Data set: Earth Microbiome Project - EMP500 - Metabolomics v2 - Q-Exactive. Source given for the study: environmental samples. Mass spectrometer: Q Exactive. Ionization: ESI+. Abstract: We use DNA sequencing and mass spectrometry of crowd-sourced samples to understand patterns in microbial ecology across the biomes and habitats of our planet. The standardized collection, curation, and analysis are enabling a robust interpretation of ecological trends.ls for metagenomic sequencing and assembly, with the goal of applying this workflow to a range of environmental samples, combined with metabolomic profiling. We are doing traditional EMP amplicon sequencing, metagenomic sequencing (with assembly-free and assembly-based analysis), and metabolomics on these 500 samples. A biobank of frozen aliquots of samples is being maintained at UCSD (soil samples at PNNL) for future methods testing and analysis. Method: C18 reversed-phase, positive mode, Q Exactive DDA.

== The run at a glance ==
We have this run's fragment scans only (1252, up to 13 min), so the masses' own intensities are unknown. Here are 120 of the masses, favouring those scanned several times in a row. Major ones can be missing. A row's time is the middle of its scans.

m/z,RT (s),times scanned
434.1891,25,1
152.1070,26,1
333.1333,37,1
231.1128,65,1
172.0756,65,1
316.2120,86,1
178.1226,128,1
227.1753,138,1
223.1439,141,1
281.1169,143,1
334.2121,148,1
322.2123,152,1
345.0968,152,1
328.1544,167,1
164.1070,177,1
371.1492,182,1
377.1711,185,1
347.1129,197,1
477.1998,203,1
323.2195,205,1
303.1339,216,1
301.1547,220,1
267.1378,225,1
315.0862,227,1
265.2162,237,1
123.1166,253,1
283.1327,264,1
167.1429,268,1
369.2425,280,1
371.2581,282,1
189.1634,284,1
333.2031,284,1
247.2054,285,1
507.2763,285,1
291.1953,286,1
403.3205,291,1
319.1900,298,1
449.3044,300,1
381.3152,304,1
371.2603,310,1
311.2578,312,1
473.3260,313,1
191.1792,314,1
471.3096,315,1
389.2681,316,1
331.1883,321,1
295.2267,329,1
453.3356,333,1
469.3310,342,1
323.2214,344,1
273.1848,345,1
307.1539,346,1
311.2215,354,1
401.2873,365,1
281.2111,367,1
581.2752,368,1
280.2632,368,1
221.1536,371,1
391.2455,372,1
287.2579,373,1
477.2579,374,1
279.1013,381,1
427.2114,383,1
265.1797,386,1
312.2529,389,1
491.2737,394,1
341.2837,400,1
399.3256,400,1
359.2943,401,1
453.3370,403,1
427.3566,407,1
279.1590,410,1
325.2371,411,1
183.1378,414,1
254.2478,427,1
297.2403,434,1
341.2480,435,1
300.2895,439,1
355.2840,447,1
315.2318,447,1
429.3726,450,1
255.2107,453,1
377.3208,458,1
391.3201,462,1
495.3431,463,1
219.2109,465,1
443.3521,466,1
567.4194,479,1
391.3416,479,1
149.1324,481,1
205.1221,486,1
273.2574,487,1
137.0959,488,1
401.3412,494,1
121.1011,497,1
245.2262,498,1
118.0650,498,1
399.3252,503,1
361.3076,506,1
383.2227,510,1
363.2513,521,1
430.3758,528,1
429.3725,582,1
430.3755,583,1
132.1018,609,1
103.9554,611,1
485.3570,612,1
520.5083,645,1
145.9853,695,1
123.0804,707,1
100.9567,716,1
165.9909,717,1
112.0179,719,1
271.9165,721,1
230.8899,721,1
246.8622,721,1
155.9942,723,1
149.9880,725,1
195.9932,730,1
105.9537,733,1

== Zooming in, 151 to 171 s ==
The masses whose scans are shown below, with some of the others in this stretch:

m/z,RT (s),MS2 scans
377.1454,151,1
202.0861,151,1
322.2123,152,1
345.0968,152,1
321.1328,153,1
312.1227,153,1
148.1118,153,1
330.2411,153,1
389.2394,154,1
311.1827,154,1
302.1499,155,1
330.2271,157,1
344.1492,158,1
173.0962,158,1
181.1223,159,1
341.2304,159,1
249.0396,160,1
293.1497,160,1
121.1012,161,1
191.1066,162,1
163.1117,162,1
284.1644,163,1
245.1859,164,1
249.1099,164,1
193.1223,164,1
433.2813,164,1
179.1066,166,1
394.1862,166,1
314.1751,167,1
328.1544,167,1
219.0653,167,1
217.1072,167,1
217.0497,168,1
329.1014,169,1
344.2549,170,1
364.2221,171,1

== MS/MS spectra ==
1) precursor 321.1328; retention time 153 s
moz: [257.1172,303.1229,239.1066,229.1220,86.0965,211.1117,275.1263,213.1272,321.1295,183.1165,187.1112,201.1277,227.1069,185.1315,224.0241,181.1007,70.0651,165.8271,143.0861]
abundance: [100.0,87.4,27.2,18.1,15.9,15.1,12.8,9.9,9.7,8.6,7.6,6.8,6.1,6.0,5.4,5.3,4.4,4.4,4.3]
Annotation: Fragment formulas: 303.1229 C17H19O5+, 257.1172 C16H17O3+, 239.1066 C16H15O2+, 229.1220 C15H17O2+, 213.1272 C15H17O+, 211.1117 C15H15O+. Level 4: C17H20O6 | [M+H]+.

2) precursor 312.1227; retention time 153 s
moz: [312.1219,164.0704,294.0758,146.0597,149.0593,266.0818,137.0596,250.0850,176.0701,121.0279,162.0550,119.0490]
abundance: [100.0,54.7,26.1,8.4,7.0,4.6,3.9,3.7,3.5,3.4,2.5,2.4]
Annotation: Fragment formulas: 266.0818 C16H12NO3+, 176.0701 C10H10NO2+, 164.0704 C9H10NO2+, 149.0593 C9H9O2+, 146.0597 C9H8NO+, 137.0596 C8H9O2+. Ion C18H18NO4+, likely [M+H]+ of C18H17NO4; structure open. Likely class: Protoberberine alkaloids and derivatives.
Candidates for C18H17NO4 [M+H]+, with the chance of each: Oc1cc2c(cc1O)C1Cc3ccc4c(c3CN1CC2)OCO4 (in silico): 0.13 | Oc1cc2c(cc1O)C1Cc3cc4c(cc3CN1CC2)OCO4 (in silico): 0.06 | not listed: 0.81

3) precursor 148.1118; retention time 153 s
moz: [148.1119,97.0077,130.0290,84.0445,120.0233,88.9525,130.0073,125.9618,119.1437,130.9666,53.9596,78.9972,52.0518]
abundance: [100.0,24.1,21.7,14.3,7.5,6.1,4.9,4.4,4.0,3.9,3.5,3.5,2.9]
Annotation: Best ion formula, uncertain: C10H14N+. This scan alone may not settle the call.

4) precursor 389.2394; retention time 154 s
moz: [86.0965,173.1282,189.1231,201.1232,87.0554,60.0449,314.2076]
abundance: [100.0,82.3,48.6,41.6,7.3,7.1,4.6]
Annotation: Fragments: 201.1232 C9H17N2O3+, 189.1231 C8H17N2O3+, 173.1282 C8H17N2O2+, 86.0965 C5H12N+. Ion C17H33N4O6+, likely [M+H]+ of C17H32N4O6; structure open. Likely class: Polypeptides.
Candidates for C17H32N4O6 [M+H]+, with the chance of each: CC(C)CC(NC(=O)C(N)CO)C(=O)NC(CC(C)C)C(=O)NCC(=O)O (in silico): 0.12 | CCC(C)C(NC(=O)C(N)CO)C(=O)NC(CC(C)C)C(=O)NCC(=O)O (in silico): 0.03 | not listed: 0.85

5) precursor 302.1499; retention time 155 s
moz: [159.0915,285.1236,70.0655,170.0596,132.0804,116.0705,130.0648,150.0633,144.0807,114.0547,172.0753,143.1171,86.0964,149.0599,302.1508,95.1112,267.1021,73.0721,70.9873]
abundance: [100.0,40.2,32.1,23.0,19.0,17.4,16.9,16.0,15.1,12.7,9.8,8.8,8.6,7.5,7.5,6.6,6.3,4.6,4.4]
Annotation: Assigned product ions: 285.1236 C16H17N2O3+, 170.0596 C11H8NO+, 159.0915 C10H11N2+, 70.0655 C4H8N+. trp-pro, NC(Cc1c[nH]c2ccccc12)C(=O)N1CCCC1C(=O)O or a close isomer (C16H19N3O3, [M+H]+). Likely class: Carboxylic acids and derivatives.

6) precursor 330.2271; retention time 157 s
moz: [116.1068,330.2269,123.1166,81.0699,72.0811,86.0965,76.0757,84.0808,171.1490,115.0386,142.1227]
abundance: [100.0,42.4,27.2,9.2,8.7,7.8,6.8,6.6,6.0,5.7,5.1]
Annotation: Assigned product ions: 123.1166 C9H15+, 116.1068 C6H14NO+, 81.0699 C6H9+, 72.0811 C4H10N+. Ion C17H32NO5+, likely [M+H]+ of C17H31NO5; structure open. Likely class: Fatty Acyls.
Candidates for C17H31NO5 [M+H]+, with the chance of each: COCCN1C(C)(C)CC(OC(=O)CCCC(=O)O)CC1(C)C (in silico): 0.09 | COCCN1C(C)(C)CC(OC(=O)CCC(=O)OC)CC1(C)C (in silico): 0.06 | not listed: 0.85

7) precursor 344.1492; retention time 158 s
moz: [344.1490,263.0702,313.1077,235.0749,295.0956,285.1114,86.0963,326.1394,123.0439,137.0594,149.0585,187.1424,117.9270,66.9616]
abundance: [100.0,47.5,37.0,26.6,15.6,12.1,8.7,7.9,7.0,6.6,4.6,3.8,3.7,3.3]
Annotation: Assigned ions: 313.1077 C18H17O5+, 295.0956 C18H15O4+, 263.0702 C17H11O3+, 235.0749 C16H11O2+. Ion C19H22NO5+, likely [M+H]+ of C19H21NO5; structure open.

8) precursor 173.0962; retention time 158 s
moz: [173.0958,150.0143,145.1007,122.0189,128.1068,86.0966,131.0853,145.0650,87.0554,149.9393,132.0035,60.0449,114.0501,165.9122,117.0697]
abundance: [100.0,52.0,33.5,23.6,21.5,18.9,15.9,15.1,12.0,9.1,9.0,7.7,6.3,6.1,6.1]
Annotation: Precursor loses C2H4 to 145.0650, C2H2O to 131.0853. Low-mass fragments fit 131.0853 C10H11+, 117.0697 C9H9+. Formula: undetermined. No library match.

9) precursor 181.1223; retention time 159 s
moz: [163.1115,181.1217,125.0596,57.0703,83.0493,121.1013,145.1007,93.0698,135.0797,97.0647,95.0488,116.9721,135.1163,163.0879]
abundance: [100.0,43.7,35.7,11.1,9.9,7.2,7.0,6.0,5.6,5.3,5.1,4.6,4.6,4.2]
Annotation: Fragment formulas: 163.1115 C11H15O+, 125.0596 C7H9O2+. Ion C11H17O2+, likely [M+H]+ of C11H16O2; structure open.
Candidates for C11H16O2 [M+H]+, with the chance of each: 3-methyl-1-(7-oxabicyclo[2.2.1]heptan-2-yl)but-2-en-1-one, CC(C)=CC(=O)C1CC2CCC1O2: 0.09 | 2,2-dimethyl-5,6,7,8-tetrahydro-3H-chromen-4-one, CC1(C)CC(=O)C2=C(CCCC2)O1: 0.06 | CC(C)=CC(=O)CC1CCCC1=O (in silico): 0.03 | not listed: 0.82

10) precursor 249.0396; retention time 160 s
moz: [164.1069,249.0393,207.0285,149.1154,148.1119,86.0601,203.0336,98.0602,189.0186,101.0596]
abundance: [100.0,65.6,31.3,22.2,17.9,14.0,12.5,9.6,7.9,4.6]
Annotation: Precursor loses C2H2O to 207.0285, CH2O2 to 203.0336. Low-mass fragments fit 98.0602 C5H8NO+, 86.0601 C4H8NO+. Formula: undetermined. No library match.

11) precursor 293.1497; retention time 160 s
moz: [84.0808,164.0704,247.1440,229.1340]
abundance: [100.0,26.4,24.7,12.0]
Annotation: Assigned product ions: 247.1440 C14H19N2O2+, 229.1340 C14H17N2O+, 164.0704 C9H10NO2+, 84.0808 C5H10N+. Ion C15H21N2O4+, likely [M+H]+ of C15H20N2O4; structure open.

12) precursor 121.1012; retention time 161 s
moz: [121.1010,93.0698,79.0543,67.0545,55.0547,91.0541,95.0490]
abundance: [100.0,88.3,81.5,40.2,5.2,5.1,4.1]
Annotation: Peaks explained: 93.0698 C7H9+, 79.0543 C6H7+, 67.0545 C5H7+, 55.0547 C4H7+. Composition C9H13+; not identified further.

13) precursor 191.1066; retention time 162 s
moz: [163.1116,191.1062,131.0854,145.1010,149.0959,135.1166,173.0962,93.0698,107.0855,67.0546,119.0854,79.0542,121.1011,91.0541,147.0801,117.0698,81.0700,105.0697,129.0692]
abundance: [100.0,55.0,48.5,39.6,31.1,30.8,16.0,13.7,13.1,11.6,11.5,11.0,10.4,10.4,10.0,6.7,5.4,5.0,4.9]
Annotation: Fragments: 163.1116 C11H15O+, 131.0854 C10H11+. Composition C12H15O2+; not identified further. May be an in-source fragment.

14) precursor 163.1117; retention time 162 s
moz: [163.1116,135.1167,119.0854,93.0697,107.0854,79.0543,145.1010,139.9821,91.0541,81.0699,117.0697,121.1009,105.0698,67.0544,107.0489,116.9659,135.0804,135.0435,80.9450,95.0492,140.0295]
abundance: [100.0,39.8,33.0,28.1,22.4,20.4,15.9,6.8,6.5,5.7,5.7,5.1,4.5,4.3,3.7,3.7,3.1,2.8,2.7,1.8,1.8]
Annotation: Appears at about the same time as scan 9, and the two masses fit one molecule, C11H16O2, as [M+H]+ there and [M+H-H2O]+ here. That would make the ion C11H15O+.

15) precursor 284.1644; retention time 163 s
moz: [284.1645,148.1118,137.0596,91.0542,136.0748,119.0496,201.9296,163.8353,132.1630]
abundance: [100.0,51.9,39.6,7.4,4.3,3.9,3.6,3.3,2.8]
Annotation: Fragments: 148.1118 C10H14N+, 137.0596 C8H9O2+, 136.0748 C8H10NO+, 119.0496 C8H7O+, 91.0542 C7H7+. Composition C18H22NO2+; not identified further.

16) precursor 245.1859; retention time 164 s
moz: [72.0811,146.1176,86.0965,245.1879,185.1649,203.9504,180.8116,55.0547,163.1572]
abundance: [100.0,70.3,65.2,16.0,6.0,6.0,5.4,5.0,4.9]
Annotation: Fragments: 185.1649 C10H21N2O+, 146.1176 C7H16NO2+, 86.0965 C5H12N+, 72.0811 C4H10N+, 55.0547 C4H7+. Ion C12H25N2O3+, likely [M+H]+ of C12H24N2O3; structure open. Likely class: Carboxylic acids and derivatives.

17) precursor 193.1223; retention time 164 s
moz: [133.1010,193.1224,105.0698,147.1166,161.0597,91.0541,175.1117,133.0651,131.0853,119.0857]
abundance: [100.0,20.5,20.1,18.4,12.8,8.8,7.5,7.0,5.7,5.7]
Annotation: Assigned product ions: 175.1117 C12H15O+, 133.0651 C9H9O+, 105.0698 C8H9+, 91.0541 C7H7+. Composition C12H17O2+; not identified further.

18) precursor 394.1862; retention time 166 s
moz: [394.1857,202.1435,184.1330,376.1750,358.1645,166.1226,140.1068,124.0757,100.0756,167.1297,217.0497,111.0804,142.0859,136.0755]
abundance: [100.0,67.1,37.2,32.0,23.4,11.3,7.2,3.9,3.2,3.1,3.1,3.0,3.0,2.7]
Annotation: Peaks explained: 376.1750 C20H26NO6+, 358.1645 C20H24NO5+, 202.1435 C10H20NO3+, 184.1330 C10H18NO2+. Ion C20H28NO7+, likely [M+H]+ of C20H27NO7; structure open.

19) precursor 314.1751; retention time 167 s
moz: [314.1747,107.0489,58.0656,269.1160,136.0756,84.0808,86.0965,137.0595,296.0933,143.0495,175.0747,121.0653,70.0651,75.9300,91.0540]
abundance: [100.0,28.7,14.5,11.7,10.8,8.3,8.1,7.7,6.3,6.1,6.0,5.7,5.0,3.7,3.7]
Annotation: Peaks explained: 136.0756 C8H10NO+, 107.0489 C7H7O+, 84.0808 C5H10N+, 58.0656 C3H8N+. [M]+ of C19H24NO3; probably Lotusine, COc1cc2c(cc1O)CC[N+](C)(C)C2Cc1ccc(O)cc1 or a near isomer. Likely class: Isoquinolines and derivatives.
Candidates, with the chance of each: Lotusine, COc1cc2c(cc1O)CC[N+](C)(C)C2Cc1ccc(O)cc1 as [M]+: 0.25 | Magnocurarine, COc1cc2c(cc1O)C(Cc1ccc([O-])cc1)[N+](C)(C)CC2 as [M]+: 0.12 | Oblongine, COc1ccc2c(c1O)C(Cc1ccc(O)cc1)[N+](C)(C)CC2 as [M]+: 0.08 | not listed: 0.55

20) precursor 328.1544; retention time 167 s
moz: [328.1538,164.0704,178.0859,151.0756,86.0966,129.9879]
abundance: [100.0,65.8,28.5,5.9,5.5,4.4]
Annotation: Fragments: 178.0859 C10H12NO2+, 164.0704 C9H10NO2+, 151.0756 C9H11O2+. Composition C19H22NO4+; not identified further.

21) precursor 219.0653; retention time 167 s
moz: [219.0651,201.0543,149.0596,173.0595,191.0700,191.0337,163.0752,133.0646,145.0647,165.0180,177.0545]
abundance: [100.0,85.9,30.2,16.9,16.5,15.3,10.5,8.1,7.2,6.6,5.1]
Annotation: Fragments: 201.0543 C12H9O3+, 173.0595 C11H9O2+, 149.0596 C9H9O2+. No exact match. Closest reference: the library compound, Cc1oc(=O)c2c(O)cc(O)c(C=O)c2c1C ([M+H]+ 235.0601), shifted by -15.9949 (-O). So [M+H]+ of C12H10O4. Reads as one oxygen fewer (a deoxy form). Treat the relationship as a lead only.

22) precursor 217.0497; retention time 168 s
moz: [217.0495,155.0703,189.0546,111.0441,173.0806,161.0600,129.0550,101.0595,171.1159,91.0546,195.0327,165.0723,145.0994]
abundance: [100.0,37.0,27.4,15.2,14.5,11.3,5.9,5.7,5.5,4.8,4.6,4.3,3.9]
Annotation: Precursor loses CO to 189.0546. Fragment formulas: 189.0546 C11H9O3+, 161.0600 C10H9O2+. Best ion formula, uncertain: C12H9O4+.

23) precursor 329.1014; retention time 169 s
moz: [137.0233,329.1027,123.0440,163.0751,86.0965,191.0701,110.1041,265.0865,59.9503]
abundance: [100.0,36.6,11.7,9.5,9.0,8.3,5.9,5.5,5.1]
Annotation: Peaks explained: 191.0701 C11H11O3+, 163.0751 C10H11O2+, 137.0233 C7H5O3+, 123.0440 C7H7O2+. Best ion formula, uncertain: C18H17O6+.

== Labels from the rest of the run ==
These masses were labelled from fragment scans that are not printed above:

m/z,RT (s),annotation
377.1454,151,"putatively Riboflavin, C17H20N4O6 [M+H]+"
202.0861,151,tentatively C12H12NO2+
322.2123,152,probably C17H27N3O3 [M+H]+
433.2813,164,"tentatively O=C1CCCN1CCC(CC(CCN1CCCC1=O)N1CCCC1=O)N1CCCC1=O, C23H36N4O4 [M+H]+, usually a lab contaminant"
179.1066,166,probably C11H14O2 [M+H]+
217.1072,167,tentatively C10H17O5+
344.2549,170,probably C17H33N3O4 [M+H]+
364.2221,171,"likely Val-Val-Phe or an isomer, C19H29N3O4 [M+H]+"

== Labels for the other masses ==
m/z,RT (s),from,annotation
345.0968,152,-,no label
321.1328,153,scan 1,probably C17H20O6 [M+H]+
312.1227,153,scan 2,probably C18H17NO4 [M+H]+
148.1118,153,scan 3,tentatively C10H14N+
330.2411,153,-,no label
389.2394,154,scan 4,probably C17H32N4O6 [M+H]+
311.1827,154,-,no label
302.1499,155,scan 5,"trp-pro or an isomer, C16H19N3O3 [M+H]+"
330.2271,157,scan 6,probably C17H31NO5 [M+H]+
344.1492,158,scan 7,probably C19H21NO5 [M+H]+
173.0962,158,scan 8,no label
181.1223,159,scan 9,probably C11H16O2 [M+H]+
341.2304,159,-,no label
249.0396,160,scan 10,no label
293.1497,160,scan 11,probably C15H20N2O4 [M+H]+
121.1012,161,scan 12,C9H13+
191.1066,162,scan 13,C12H15O2+
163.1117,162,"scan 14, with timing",probably [M+H-H2O]+ of the molecule that gives 181.1223 (C11H16O2)
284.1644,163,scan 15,C18H22NO2+
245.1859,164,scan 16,probably C12H24N2O3 [M+H]+
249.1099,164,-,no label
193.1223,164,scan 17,C12H17O2+
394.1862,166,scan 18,probably C20H27NO7 [M+H]+
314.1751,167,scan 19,"likely Lotusine or an isomer, C19H24NO3 [M]+"
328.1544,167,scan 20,C19H22NO4+
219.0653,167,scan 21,probably C12H10O4 [M+H]+
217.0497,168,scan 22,tentatively C12H9O4+
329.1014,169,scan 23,tentatively C18H17O6+

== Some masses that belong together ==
- At 159 s, 2 masses probably come from one molecule, C11H16O2: 181.1223 [M+H]+ and 163.1117 [M+H-H2O]+.